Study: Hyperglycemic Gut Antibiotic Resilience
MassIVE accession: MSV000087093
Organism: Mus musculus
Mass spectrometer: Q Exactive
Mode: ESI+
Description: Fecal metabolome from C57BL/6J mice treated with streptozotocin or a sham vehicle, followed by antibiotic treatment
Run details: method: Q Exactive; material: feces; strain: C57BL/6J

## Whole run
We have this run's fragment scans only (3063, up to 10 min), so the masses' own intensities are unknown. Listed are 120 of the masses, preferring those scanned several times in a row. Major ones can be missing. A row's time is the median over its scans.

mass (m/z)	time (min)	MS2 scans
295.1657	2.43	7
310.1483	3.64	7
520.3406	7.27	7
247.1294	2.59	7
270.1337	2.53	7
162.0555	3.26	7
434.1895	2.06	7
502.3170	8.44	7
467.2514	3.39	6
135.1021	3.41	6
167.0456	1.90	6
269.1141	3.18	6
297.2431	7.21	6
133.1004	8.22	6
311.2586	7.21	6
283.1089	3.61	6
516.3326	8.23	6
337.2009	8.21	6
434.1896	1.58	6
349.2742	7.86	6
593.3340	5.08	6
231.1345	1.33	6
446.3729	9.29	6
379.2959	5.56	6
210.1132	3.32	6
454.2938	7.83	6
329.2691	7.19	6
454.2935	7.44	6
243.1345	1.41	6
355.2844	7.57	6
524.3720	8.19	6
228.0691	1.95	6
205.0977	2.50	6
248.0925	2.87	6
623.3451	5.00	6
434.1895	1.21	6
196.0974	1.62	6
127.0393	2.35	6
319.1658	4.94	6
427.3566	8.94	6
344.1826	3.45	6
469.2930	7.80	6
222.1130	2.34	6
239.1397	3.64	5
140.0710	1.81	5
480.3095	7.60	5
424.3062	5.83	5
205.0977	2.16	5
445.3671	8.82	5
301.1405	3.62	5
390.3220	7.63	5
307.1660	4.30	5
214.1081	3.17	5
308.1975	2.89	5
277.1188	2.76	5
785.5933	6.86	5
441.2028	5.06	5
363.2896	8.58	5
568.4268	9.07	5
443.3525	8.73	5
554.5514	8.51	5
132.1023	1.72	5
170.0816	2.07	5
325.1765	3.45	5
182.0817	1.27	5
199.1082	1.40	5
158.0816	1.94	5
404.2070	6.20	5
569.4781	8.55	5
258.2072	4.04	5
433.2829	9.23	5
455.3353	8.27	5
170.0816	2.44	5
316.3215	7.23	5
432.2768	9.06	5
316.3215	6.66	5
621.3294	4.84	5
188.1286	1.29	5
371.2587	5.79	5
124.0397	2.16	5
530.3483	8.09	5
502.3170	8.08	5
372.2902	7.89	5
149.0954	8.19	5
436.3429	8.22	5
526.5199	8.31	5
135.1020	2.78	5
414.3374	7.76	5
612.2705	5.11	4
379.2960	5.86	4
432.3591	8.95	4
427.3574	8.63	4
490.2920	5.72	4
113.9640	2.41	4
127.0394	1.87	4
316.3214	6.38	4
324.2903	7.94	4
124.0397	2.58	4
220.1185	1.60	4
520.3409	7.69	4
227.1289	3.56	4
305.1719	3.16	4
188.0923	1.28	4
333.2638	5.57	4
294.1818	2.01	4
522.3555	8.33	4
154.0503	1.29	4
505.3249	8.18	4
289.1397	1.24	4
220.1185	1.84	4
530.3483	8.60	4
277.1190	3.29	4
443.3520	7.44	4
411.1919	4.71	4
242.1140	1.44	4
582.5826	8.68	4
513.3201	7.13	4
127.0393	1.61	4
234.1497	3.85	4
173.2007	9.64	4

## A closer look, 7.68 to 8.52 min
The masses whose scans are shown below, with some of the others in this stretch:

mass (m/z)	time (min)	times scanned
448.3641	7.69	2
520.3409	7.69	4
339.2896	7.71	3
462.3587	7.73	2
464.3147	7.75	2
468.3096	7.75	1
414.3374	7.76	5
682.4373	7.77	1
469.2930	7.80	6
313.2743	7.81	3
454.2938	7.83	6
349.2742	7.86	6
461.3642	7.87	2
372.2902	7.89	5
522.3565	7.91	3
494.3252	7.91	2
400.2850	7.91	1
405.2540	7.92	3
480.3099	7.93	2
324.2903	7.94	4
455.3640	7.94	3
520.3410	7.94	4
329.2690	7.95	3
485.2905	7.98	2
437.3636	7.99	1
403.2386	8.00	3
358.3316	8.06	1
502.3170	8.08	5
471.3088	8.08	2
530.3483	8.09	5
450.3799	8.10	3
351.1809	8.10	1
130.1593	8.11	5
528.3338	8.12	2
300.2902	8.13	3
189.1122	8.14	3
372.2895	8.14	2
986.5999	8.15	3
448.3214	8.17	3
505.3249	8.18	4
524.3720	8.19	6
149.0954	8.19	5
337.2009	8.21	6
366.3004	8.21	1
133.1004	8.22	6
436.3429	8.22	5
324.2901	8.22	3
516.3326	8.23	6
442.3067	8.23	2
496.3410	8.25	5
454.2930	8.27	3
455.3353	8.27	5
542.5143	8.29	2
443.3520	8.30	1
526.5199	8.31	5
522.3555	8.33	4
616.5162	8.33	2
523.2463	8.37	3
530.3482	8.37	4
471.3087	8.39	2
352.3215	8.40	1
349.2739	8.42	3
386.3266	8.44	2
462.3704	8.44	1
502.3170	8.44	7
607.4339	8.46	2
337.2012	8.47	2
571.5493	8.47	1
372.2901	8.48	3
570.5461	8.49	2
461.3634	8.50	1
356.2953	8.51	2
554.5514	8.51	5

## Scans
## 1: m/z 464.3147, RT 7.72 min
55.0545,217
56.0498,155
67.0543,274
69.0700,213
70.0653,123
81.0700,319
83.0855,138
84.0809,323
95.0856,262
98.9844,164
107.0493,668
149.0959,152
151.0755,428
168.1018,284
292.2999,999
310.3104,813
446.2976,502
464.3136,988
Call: [M+H]+ of LPE O-18:2, C23H46NO6P. (p = 0.90).
Peaks: 55.0545 C4H7+; 56.0498 C3H6N+; 67.0543 C5H7+; 69.0700 C5H9+; 70.0653 C4H8N+; 81.0700 C6H9+; 83.0855 C6H11+; 84.0809 C5H10N+; 95.0856 C7H11+; 98.9844 H4O4P+; 107.0493 C7H7O+; 149.0959 C10H13O+; 151.0755 C9H11O2+; 168.1018 C9H14NO2+; 292.2999 C20H38N+; 310.3104 C20H40NO+; 464.3136 C23H47NO6P+ (precursor)

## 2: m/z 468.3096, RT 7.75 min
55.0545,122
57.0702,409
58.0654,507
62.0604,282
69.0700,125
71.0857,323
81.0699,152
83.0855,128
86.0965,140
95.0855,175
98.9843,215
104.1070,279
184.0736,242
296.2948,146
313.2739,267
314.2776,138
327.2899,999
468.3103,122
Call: Composition C22H47NO7P+; not identified further. (p = 1.00). Class: Glycerophospholipids.
Peaks: 55.0545 C4H7+; 57.0702 C4H9+; 58.0654 C3H8N+; 62.0604 C2H8NO+; 69.0700 C5H9+; 71.0857 C5H11+; 81.0699 C6H9+; 83.0855 C6H11+; 86.0965 C5H12N+; 95.0855 C7H11+; 98.9843 H4O4P+; 104.1070 C5H14NO+; 184.0736 C5H15NO4P+; 296.2948 C19H38NO+; 313.2739 C19H37O3+; 327.2899 C20H39O3+; 468.3103 C22H47NO7P+ (precursor)

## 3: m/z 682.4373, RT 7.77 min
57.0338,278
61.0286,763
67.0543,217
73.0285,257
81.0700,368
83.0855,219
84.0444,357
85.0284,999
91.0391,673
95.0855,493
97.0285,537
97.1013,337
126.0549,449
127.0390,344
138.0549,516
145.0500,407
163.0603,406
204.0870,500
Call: Composition C33H64NO13+; not identified further. (p = 0.91).
Peaks: 57.0338 C3H5O+; 61.0286 C2H5O2+; 67.0543 C5H7+; 73.0285 C3H5O2+; 81.0700 C6H9+; 83.0855 C6H11+; 85.0284 C4H5O2+; 91.0391 C3H7O3+; 95.0855 C7H11+; 97.0285 C5H5O2+; 97.1013 C7H13+; 127.0390 C6H7O3+; 145.0500 C6H9O4+; 163.0603 C6H11O5+; 204.0870 C8H14NO5+

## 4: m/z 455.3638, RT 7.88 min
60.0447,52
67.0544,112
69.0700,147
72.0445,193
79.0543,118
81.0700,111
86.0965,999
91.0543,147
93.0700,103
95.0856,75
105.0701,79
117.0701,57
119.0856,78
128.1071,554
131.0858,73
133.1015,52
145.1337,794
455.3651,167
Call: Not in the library, but it fragments like *NCCCCC with * = one 22:6 acyl chain offset by +57.0215 = +C2H3NO. Likely C29H46N2O2, observed as [M+H]+. The scaffold is a hypothesis.
Peaks: 67.0544 C5H7+; 69.0700 C5H9+; 79.0543 C6H7+; 81.0700 C6H9+; 86.0965 C5H12N+; 91.0543 C7H7+; 93.0700 C7H9+; 95.0856 C7H11+; 105.0701 C8H9+; 117.0701 C9H9+; 119.0856 C9H11+; 128.1071 C7H14NO+; 131.0858 C10H11+; 133.1015 C10H13+; 145.1337 C7H17N2O+; 455.3651 C29H47N2O2+ (precursor)

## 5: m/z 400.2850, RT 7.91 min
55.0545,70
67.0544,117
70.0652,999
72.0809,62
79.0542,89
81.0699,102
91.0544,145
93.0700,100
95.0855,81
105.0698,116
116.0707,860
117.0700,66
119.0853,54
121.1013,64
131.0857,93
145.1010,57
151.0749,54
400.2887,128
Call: Likely formula C25H37NO3 ([M+H]+, ion C25H38NO3+). (p = 0.80). Class: Carboxylic acids and derivatives.
Peaks: 55.0545 C4H7+; 67.0544 C5H7+; 70.0652 C4H8N+; 72.0809 C4H10N+; 79.0542 C6H7+; 81.0699 C6H9+; 91.0544 C7H7+; 93.0700 C7H9+; 95.0855 C7H11+; 105.0698 C8H9+; 116.0707 C5H10NO2+; 117.0700 C9H9+; 119.0853 C9H11+; 121.1013 C9H13+; 131.0857 C10H11+; 145.1010 C11H13+; 151.0749 C9H11O2+; 400.2887 C25H38NO3+ (precursor)

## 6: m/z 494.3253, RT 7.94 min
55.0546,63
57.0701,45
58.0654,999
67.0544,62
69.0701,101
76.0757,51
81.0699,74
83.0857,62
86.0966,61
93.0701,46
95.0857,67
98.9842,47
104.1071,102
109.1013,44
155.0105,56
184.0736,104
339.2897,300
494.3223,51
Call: Likely formula C24H48NO7P ([M+H]+, ion C24H49NO7P+). (p = 0.95). Class: Glycerophospholipids.
Peaks: 55.0546 C4H7+; 57.0701 C4H9+; 58.0654 C3H8N+; 67.0544 C5H7+; 69.0701 C5H9+; 76.0757 C3H10NO+; 81.0699 C6H9+; 83.0857 C6H11+; 86.0966 C5H12N+; 93.0701 C7H9+; 95.0857 C7H11+; 98.9842 H4O4P+; 104.1071 C5H14NO+; 109.1013 C8H13+; 155.0105 C3H8O5P+; 184.0736 C5H15NO4P+; 339.2897 C21H39O3+; 494.3223 C24H49NO7P+ (precursor)
Candidates for C24H48NO7P [M+H]+, with the chance of each: 21% CCCCCCCCC=CCCCCCCCC(=O)OCC(O)COP(=O)(O)OCCNC (in silico); 79% other

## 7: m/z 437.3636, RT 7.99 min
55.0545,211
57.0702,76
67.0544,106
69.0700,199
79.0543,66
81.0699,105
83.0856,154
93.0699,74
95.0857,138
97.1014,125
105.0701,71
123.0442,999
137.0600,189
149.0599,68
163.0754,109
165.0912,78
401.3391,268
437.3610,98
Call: Likely formula C27H48O4 ([M+H]+, ion C27H49O4+). (p = 0.95). Class: Fatty Acyls.
Peaks: 55.0545 C4H7+; 57.0702 C4H9+; 67.0544 C5H7+; 69.0700 C5H9+; 79.0543 C6H7+; 81.0699 C6H9+; 83.0856 C6H11+; 93.0699 C7H9+; 95.0857 C7H11+; 97.1014 C7H13+; 105.0701 C8H9+; 123.0442 C7H7O2+; 137.0600 C8H9O2+; 149.0599 C9H9O2+; 163.0754 C10H11O2+; 165.0912 C10H13O2+; 437.3610 C27H49O4+ (precursor)
Candidates for C27H48O4 [M+H]+, with the chance of each: 5% CCCCCCC(O)C(O)CCCCCCCCCCCCCc1cc(O)cc(O)c1 (in silico); 5% OCCCCCCCCCCCCCCCCCCCC(O)Cc1cc(O)cc(O)c1 (in silico); 4% CCCCCCCCC(O)C(O)CCCCCCCCCCCc1cc(O)cc(O)c1 (in silico); 86% other

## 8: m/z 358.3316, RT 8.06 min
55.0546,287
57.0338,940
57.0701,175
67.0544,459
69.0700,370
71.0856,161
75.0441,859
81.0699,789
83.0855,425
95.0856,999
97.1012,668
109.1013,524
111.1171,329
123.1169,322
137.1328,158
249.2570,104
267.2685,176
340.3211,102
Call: Likely formula C21H40O3 ([M+NH4]+, ion C21H44NO3+). (p = 0.92).
Peaks: 55.0546 C4H7+; 57.0338 C3H5O+; 57.0701 C4H9+; 67.0544 C5H7+; 69.0700 C5H9+; 71.0856 C5H11+; 75.0441 C3H7O2+; 81.0699 C6H9+; 83.0855 C6H11+; 95.0856 C7H11+; 97.1012 C7H13+; 109.1013 C8H13+; 111.1171 C8H15+; 123.1169 C9H15+; 137.1328 C10H17+; 249.2570 C18H33+; 267.2685 C18H35O+ loss of C3H9NO2; 340.3211 C21H42NO2+ loss of H2O

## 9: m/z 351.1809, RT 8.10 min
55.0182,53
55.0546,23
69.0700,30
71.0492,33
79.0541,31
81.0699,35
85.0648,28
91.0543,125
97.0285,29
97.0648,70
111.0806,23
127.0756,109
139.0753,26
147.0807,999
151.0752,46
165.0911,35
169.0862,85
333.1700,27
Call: Composition C19H27O6+; not identified further. (p = 0.99).
Peaks: 55.0182 C3H3O+; 91.0543 C7H7+; 97.0648 C6H9O+; 127.0756 C7H11O2+; 147.0807 C10H11O+; 151.0752 C9H11O2+; 169.0862 C9H13O3+

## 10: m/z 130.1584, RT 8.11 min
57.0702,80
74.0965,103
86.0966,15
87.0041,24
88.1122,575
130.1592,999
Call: Mass differences fit C3H6 to 88.1122, C4H8 to 74.0965. Small ions: 88.1122 C5H14N+, 74.0965 C4H12N+, 57.0702 C4H9+.

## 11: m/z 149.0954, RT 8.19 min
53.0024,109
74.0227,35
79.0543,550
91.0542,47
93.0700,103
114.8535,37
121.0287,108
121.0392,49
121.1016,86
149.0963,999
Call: Composition C10H13O+; not identified further. Possibly formed in the source. (p = 0.92).
Peaks: 53.0024 C3HO+ loss of C7H12; 79.0543 C6H7+ loss of C4H6O; 91.0542 C7H7+ loss of C3H6O; 93.0700 C7H9+ loss of C3H4O; 121.1016 C9H13+ loss of CO; 149.0963 C10H13O+ (precursor)

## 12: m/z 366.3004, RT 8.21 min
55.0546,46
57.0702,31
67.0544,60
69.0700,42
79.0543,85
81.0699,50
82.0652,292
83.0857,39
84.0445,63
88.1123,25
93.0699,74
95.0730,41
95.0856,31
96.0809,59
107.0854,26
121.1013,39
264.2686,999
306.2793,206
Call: Composition C22H40NO3+; not identified further. (p = 0.99).
Peaks: 55.0546 C4H7+; 67.0544 C5H7+; 69.0700 C5H9+; 79.0543 C6H7+; 81.0699 C6H9+; 82.0652 C5H8N+; 84.0445 C4H6NO+; 93.0699 C7H9+; 96.0809 C6H10N+; 264.2686 C18H34N+; 306.2793 C20H36NO+ loss of C2H4O2

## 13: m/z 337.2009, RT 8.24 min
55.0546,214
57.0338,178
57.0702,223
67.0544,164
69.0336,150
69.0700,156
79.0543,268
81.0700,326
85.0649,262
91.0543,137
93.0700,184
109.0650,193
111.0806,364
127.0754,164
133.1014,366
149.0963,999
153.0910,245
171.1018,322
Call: Likely formula C19H28O5 ([M+H]+, ion C19H29O5+). (p = 0.93).
Peaks: 55.0546 C4H7+; 57.0338 C3H5O+; 57.0702 C4H9+; 67.0544 C5H7+; 69.0336 C4H5O+; 69.0700 C5H9+; 79.0543 C6H7+; 81.0700 C6H9+; 85.0649 C5H9O+; 91.0543 C7H7+; 93.0700 C7H9+; 109.0650 C7H9O+; 111.0806 C7H11O+; 127.0754 C7H11O2+; 133.1014 C10H13+; 149.0963 C10H13O+; 153.0910 C9H13O2+; 171.1018 C9H15O3+

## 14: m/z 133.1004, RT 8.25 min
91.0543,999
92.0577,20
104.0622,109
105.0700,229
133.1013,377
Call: Composition C10H13+; not identified further. (p = 0.92).
Peaks: 91.0543 C7H7+ loss of C3H6; 104.0622 C8H8+•; 105.0700 C8H9+ loss of C2H4; 133.1013 C10H13+ (precursor)

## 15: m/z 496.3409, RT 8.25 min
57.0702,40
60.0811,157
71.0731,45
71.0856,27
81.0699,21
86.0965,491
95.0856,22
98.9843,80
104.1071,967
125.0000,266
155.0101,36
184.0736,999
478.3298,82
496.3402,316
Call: Lipid: LPC 16:0 (C24H50NO7P, [M+H]+).
Peaks: 60.0811 C3H10N+; 86.0965 C5H12N+; 98.9843 H4O4P+; 104.1071 C5H14NO+; 125.0000 C2H6O4P+; 184.0736 C5H15NO4P+; 478.3298 C24H49NO6P+ loss of H2O; 496.3402 C24H51NO7P+ (precursor)

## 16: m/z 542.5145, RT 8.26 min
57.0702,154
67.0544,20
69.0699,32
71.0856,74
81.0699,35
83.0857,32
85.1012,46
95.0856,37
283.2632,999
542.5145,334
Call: Level 4: C33H64O4 | [M+NH4]+.
Peaks: 57.0702 C4H9+; 71.0856 C5H11+; 85.1012 C6H13+; 283.2632 C18H35O2+; 542.5145 C33H68NO4+ (precursor)

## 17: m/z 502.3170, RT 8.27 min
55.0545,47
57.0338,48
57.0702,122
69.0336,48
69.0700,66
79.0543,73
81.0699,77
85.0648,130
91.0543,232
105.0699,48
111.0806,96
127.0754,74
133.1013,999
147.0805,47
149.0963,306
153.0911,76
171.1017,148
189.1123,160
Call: C29H40O6, [M+NH4]+: CCCc1ccc(C2OC(C(O)CO)C3OC(c4ccc(CCC)cc4)OC(CCC)C3O2)cc1 or an isomer (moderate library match). Compound class: Benzene and substituted derivatives.
Peaks: 79.0543 C6H7+; 85.0648 C5H9O+; 91.0543 C7H7+; 105.0699 C8H9+; 133.1013 C10H13+; 147.0805 C10H11O+; 149.0963 C10H13O+; 153.0911 C9H13O2+; 171.1017 C9H15O3+; 189.1123 C9H17O4+

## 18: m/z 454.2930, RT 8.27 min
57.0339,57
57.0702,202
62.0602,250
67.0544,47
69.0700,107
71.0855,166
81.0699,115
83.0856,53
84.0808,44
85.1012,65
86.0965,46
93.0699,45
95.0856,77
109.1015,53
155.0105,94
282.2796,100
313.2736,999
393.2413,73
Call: [M+H]+ of LPE 16:0, C21H44NO7P (rule-based lipid annotation).
Peaks: 57.0339 C3H5O+; 57.0702 C4H9+; 62.0602 C2H8NO+; 67.0544 C5H7+; 69.0700 C5H9+; 71.0855 C5H11+; 81.0699 C6H9+; 83.0856 C6H11+; 84.0808 C5H10N+; 85.1012 C6H13+; 93.0699 C7H9+; 95.0856 C7H11+; 109.1015 C8H13+; 155.0105 C3H8O5P+; 282.2796 C18H36NO+; 313.2736 C19H37O3+; 393.2413 C19H38O6P+ loss of C2H7NO

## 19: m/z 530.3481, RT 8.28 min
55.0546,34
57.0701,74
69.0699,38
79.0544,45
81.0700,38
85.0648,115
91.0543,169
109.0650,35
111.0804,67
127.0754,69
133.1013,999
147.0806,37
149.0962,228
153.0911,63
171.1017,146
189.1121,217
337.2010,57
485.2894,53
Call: Likely formula C31H44O6 ([M+NH4]+, ion C31H48NO6+). (p = 0.90). Class: Benzene and substituted derivatives.
Peaks: 57.0701 C4H9+; 79.0544 C6H7+; 85.0648 C5H9O+; 91.0543 C7H7+; 111.0804 C7H11O+; 127.0754 C7H11O2+; 133.1013 C10H13+; 149.0962 C10H13O+; 153.0911 C9H13O2+; 171.1017 C9H15O3+; 189.1121 C9H17O4+; 337.2010 C19H29O5+; 485.2894 C29H41O6+ loss of C2H7N

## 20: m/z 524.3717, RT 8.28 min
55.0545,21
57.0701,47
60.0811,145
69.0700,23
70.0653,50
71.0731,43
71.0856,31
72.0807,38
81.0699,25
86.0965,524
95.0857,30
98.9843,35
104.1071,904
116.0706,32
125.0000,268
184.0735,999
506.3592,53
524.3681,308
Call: Level 3: LPC 18:0 | C26H54NO7P | [M+H]+. Branching and the place of the chain on the backbone are not determined.
Peaks: 57.0701 C4H9+; 60.0811 C3H10N+; 70.0653 C4H8N+; 86.0965 C5H12N+; 104.1071 C5H14NO+; 125.0000 C2H6O4P+; 184.0735 C5H15NO4P+; 506.3592 C26H53NO6P+ loss of H2O; 524.3681 C26H55NO7P+ (precursor)

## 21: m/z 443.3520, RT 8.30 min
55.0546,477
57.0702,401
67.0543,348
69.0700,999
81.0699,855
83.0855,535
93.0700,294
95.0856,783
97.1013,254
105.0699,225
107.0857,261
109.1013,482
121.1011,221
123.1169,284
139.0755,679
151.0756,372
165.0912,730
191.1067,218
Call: Level 3: related to the [M+H]+ ion of ergocalciferol, C=C1CCC(O)CC1=CC=C1CCCC2(C)C1CCC2C(C)C=CC(C)C(C)C, with +CH2O2 (+46.0055 Da). So [M+H]+ of C29H46O3. The formula is firmer than the structure.
Peaks: 55.0546 C4H7+; 57.0702 C4H9+; 67.0543 C5H7+; 69.0700 C5H9+; 81.0699 C6H9+; 83.0855 C6H11+; 93.0700 C7H9+; 95.0856 C7H11+; 97.1013 C7H13+; 105.0699 C8H9+; 107.0857 C8H11+; 109.1013 C8H13+; 121.1011 C9H13+; 123.1169 C9H15+; 139.0755 C8H11O2+; 151.0756 C9H11O2+; 165.0912 C10H13O2+; 191.1067 C12H15O2+

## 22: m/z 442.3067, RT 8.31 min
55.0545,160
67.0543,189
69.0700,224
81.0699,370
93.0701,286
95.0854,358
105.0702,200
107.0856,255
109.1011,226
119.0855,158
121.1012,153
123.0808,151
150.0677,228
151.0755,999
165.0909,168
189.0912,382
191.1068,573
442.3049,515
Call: Formula candidates: C26H40N3O3+, score 0.88; C24H45NO4P+, score 0.12. Top candidate: [M+H]+ of C26H39N3O3. If C26H40N3O3+: fragment formulas: 191.1068 C12H15O2+, 189.0912 C12H13O2+, 165.0909 C10H13O2+, 151.0755 C9H11O2+, 123.0808 C8H11O+, 121.1012 C9H13+, 119.0855 C9H11+, 109.1011 C8H13+, 107.0856 C8H11+, 105.0702 C8H9+, 95.0854 C7H11+, 93.0701 C7H9+, 81.0699 C6H9+, 69.0700 C5H9+, 67.0543 C5H7+, 55.0545 C4H7+.

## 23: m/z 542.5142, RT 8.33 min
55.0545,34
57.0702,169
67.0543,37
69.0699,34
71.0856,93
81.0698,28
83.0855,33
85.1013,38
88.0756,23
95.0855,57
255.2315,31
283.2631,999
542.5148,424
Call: Formula candidates: C33H68NO4+, score 0.90. If C33H68NO4+: assigned product ions: 283.2631 C18H35O2+, 95.0855 C7H11+, 71.0856 C5H11+, 57.0702 C4H9+.

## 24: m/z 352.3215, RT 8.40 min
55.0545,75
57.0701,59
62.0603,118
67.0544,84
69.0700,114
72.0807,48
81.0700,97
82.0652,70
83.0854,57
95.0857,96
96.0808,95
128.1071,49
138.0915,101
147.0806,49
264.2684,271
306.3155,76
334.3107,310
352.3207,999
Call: Composition C22H42NO2+; not identified further. (p = 0.99).
Peaks: 55.0545 C4H7+; 57.0701 C4H9+; 62.0603 C2H8NO+; 67.0544 C5H7+; 69.0700 C5H9+; 72.0807 C4H10N+; 81.0700 C6H9+; 82.0652 C5H8N+; 83.0854 C6H11+; 95.0857 C7H11+; 96.0808 C6H10N+; 128.1071 C7H14NO+; 138.0915 C8H12NO+; 147.0806 C10H11O+; 264.2684 C18H34N+ loss of C4H8O2; 306.3155 C21H40N+ loss of CH2O2; 334.3107 C22H40NO+ loss of H2O; 352.3207 C22H42NO2+ (precursor)

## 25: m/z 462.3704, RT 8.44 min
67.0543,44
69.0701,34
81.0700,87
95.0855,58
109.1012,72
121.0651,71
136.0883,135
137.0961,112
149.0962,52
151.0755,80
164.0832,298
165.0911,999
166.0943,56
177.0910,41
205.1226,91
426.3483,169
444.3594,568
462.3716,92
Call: Formula candidates: C27H48N3O3+, score 0.69; C25H53NO4P+, score 0.29. Top candidate: [M+H]+ of C27H47N3O3. If C27H48N3O3+: assigned ions: 444.3594 C27H46N3O2+, 426.3483 C27H44N3O+, 205.1226 C13H17O2+, 177.0910 C11H13O2+, 165.0911 C10H13O2+, 151.0755 C9H11O2+, 149.0962 C10H13O+, 137.0961 C9H13O+, 121.0651 C8H9O+, 109.1012 C8H13+, 95.0855 C7H11+, 81.0700 C6H9+, 67.0543 C5H7+. Mass differences fit H2O to 444.3594, 2 H2O to 426.3483.

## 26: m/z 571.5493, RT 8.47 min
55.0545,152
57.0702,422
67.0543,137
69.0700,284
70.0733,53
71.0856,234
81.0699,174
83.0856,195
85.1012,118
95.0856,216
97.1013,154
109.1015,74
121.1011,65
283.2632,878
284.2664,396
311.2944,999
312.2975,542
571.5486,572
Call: Likely formula C35H68O4 ([M+NH4]+, ion C35H72NO4+). What was isolated is the M+1 isotope of that ion. (p = 0.76)

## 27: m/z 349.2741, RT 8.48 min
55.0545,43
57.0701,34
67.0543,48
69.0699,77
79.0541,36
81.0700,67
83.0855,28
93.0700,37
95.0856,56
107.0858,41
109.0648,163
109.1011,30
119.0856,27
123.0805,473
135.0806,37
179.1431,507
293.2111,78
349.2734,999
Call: [M+H]+ of C22H36O3; a weak lead is 12,15-Epoxy-13,14-dimethyleicosa-10,12,14-trienoic acid, CCCCCc1oc(C=CCCCCCCCCC(=O)O)c(C)c1C or something close to it. (p = 0.55). Class: Fatty Acyls.
Peaks: 55.0545 C4H7+; 57.0701 C4H9+; 67.0543 C5H7+; 69.0699 C5H9+; 79.0541 C6H7+; 81.0700 C6H9+; 83.0855 C6H11+; 93.0700 C7H9+; 95.0856 C7H11+; 107.0858 C8H11+; 109.0648 C7H9O+; 109.1011 C8H13+; 119.0856 C9H11+; 123.0805 C8H11O+; 135.0806 C9H11O+; 179.1431 C12H19O+; 293.2111 C18H29O3+ loss of C4H8; 349.2734 C22H37O3+ (precursor)

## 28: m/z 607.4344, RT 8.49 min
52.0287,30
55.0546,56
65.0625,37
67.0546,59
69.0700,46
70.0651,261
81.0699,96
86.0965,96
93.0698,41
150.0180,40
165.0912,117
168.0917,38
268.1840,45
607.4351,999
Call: Small ions: 93.0698 C7H9+, 86.0965 C5H12N+, 81.0699 C6H9+, 70.0651 C4H8N+, 69.0700 C5H9+, 67.0546 C5H7+, 55.0546 C4H7+. Often a marker: 86.0965 (leucine or isoleucine immonium), 70.0651 (proline immonium); isomers are possible.

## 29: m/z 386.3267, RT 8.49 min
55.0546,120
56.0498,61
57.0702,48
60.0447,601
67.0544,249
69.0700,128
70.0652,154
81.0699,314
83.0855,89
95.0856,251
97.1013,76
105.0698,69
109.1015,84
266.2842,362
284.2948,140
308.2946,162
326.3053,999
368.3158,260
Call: Composition C22H44NO4+; not identified further. (p = 1.00). Class: Carboxylic acids and derivatives.
Peaks: 55.0546 C4H7+; 56.0498 C3H6N+; 57.0702 C4H9+; 60.0447 C2H6NO+; 67.0544 C5H7+; 69.0700 C5H9+; 70.0652 C4H8N+; 81.0699 C6H9+; 83.0855 C6H11+; 95.0856 C7H11+; 97.1013 C7H13+; 105.0698 C8H9+; 109.1015 C8H13+; 266.2842 C18H36N+; 284.2948 C18H38NO+; 308.2946 C20H38NO+ loss of C2H6O3; 326.3053 C20H40NO2+ loss of C2H4O2; 368.3158 C22H42NO3+ loss of H2O

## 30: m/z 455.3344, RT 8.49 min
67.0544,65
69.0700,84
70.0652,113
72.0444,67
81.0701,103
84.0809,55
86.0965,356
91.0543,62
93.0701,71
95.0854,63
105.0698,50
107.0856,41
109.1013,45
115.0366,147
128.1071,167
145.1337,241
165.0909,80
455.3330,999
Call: Formula candidates: C22H43N6O4+, score 0.19. Small ions: 145.1337 C7H17N2O+, 128.1071 C7H14NO+, 109.1013 C8H13+, 107.0856 C8H11+, 105.0698 C8H9+, 95.0854 C7H11+, 93.0701 C7H9+, 91.0543 C7H7+, 86.0965 C5H12N+, 84.0809 C5H10N+, 81.0701 C6H9+, 72.0444 C3H6NO+, 70.0652 C4H8N+, 69.0700 C5H9+, 67.0544 C5H7+. Often a marker: 91.0543 (benzyl or tropylium), 86.0965 (leucine or isoleucine immonium), 84.0809 (lysine or pipecolate immonium); isomers are possible.

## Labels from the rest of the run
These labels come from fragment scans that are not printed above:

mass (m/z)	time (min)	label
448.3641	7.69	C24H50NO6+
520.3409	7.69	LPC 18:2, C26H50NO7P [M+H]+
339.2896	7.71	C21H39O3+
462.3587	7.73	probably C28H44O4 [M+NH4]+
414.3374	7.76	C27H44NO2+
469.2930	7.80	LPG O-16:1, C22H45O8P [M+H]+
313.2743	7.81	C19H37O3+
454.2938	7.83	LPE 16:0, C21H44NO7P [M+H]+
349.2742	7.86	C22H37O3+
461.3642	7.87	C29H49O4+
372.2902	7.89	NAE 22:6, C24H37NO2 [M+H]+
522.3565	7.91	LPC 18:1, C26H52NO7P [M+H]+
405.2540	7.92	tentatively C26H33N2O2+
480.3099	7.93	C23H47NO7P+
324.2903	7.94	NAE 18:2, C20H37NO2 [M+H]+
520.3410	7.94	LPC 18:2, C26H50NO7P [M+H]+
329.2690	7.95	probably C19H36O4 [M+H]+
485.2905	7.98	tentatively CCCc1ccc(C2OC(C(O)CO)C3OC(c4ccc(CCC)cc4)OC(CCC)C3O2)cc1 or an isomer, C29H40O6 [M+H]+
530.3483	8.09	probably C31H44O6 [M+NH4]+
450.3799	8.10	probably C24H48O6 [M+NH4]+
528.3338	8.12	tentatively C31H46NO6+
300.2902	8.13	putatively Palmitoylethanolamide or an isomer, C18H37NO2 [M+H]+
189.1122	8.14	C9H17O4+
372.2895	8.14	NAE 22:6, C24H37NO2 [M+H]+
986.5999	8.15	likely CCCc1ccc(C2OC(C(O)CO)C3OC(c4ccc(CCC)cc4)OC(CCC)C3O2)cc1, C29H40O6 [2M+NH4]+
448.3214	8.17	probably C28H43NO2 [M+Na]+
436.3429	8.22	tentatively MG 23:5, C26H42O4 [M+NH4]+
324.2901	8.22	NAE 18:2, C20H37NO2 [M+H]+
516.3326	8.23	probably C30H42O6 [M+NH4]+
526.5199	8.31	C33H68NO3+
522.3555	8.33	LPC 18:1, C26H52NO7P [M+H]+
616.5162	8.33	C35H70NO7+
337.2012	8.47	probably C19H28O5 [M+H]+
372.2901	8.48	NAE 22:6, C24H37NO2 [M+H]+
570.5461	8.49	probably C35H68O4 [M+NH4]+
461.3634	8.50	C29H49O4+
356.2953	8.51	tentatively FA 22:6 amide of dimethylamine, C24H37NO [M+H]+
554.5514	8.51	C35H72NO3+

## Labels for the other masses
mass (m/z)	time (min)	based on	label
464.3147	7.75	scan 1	LPE O-18:2, C23H46NO6P [M+H]+
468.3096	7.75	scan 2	C22H47NO7P+
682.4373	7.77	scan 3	C33H64NO13+
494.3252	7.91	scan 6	probably C24H48NO7P [M+H]+
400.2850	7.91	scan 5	probably C25H37NO3 [M+H]+
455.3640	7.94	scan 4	probably C29H46N2O2 [M+H]+
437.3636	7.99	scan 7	probably C27H48O4 [M+H]+
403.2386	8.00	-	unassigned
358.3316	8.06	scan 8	probably C21H40O3 [M+NH4]+
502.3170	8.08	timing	probably [M+NH4]+ of the molecule that gives 986.5999 (C29H40O6)
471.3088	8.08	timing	probably [M+K]+ of the molecule that gives 450.3799 (C24H48O6)
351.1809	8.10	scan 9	C19H27O6+
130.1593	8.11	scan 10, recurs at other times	unassigned (perhaps background, or a peak's tail)
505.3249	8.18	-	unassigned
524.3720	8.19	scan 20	LPC 18:0, C26H54NO7P [M+H]+
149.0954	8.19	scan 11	C10H13O+
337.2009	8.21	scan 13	probably C19H28O5 [M+H]+
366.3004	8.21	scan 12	C22H40NO3+
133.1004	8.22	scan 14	C10H13+
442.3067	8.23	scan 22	unassigned
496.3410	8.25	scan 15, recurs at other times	LPC 16:0, C24H50NO7P [M+H]+ (perhaps background, or a peak's tail)
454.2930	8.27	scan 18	LPE 16:0, C21H44NO7P [M+H]+
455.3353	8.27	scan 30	unassigned
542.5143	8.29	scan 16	probably C33H64O4 [M+NH4]+
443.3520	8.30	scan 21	probably C29H46O3 [M+H]+
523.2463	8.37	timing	probably [M+K]+ of the molecule that gives 502.3170 (C29H40O6)
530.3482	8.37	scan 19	probably C31H44O6 [M+NH4]+
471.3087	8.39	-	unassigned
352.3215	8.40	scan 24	C22H42NO2+
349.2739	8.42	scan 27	tentatively 12,15-Epoxy-13,14-dimethyleicosa-10,12,14-trienoic acid or an isomer, C22H36O3 [M+H]+
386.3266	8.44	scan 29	C22H44NO4+
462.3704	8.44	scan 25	unassigned
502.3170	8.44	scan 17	tentatively CCCc1ccc(C2OC(C(O)CO)C3OC(c4ccc(CCC)cc4)OC(CCC)C3O2)cc1 or an isomer, C29H40O6 [M+NH4]+
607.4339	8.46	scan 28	unassigned
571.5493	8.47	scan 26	perhaps an isotope peak of C35H72NO4+

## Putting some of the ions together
- At 8.10 min, 2 masses probably come from one molecule, C24H48O6: 450.3799 [M+NH4]+ and 471.3088 [M+K]+.
- At 8.15 min, 2 masses probably come from one molecule, likely CCCc1ccc(C2OC(C(O)CO)C3OC(c4ccc(CCC)cc4)OC(CCC)C3O2)cc1 (C29H40O6): 986.5999 [2M+NH4]+ and 502.3170 [M+NH4]+.
- At 8.44 min, 2 masses probably come from one molecule, tentatively CCCc1ccc(C2OC(C(O)CO)C3OC(c4ccc(CCC)cc4)OC(CCC)C3O2)cc1 or an isomer (C29H40O6): 502.3170 [M+NH4]+ and 523.2463 [M+K]+.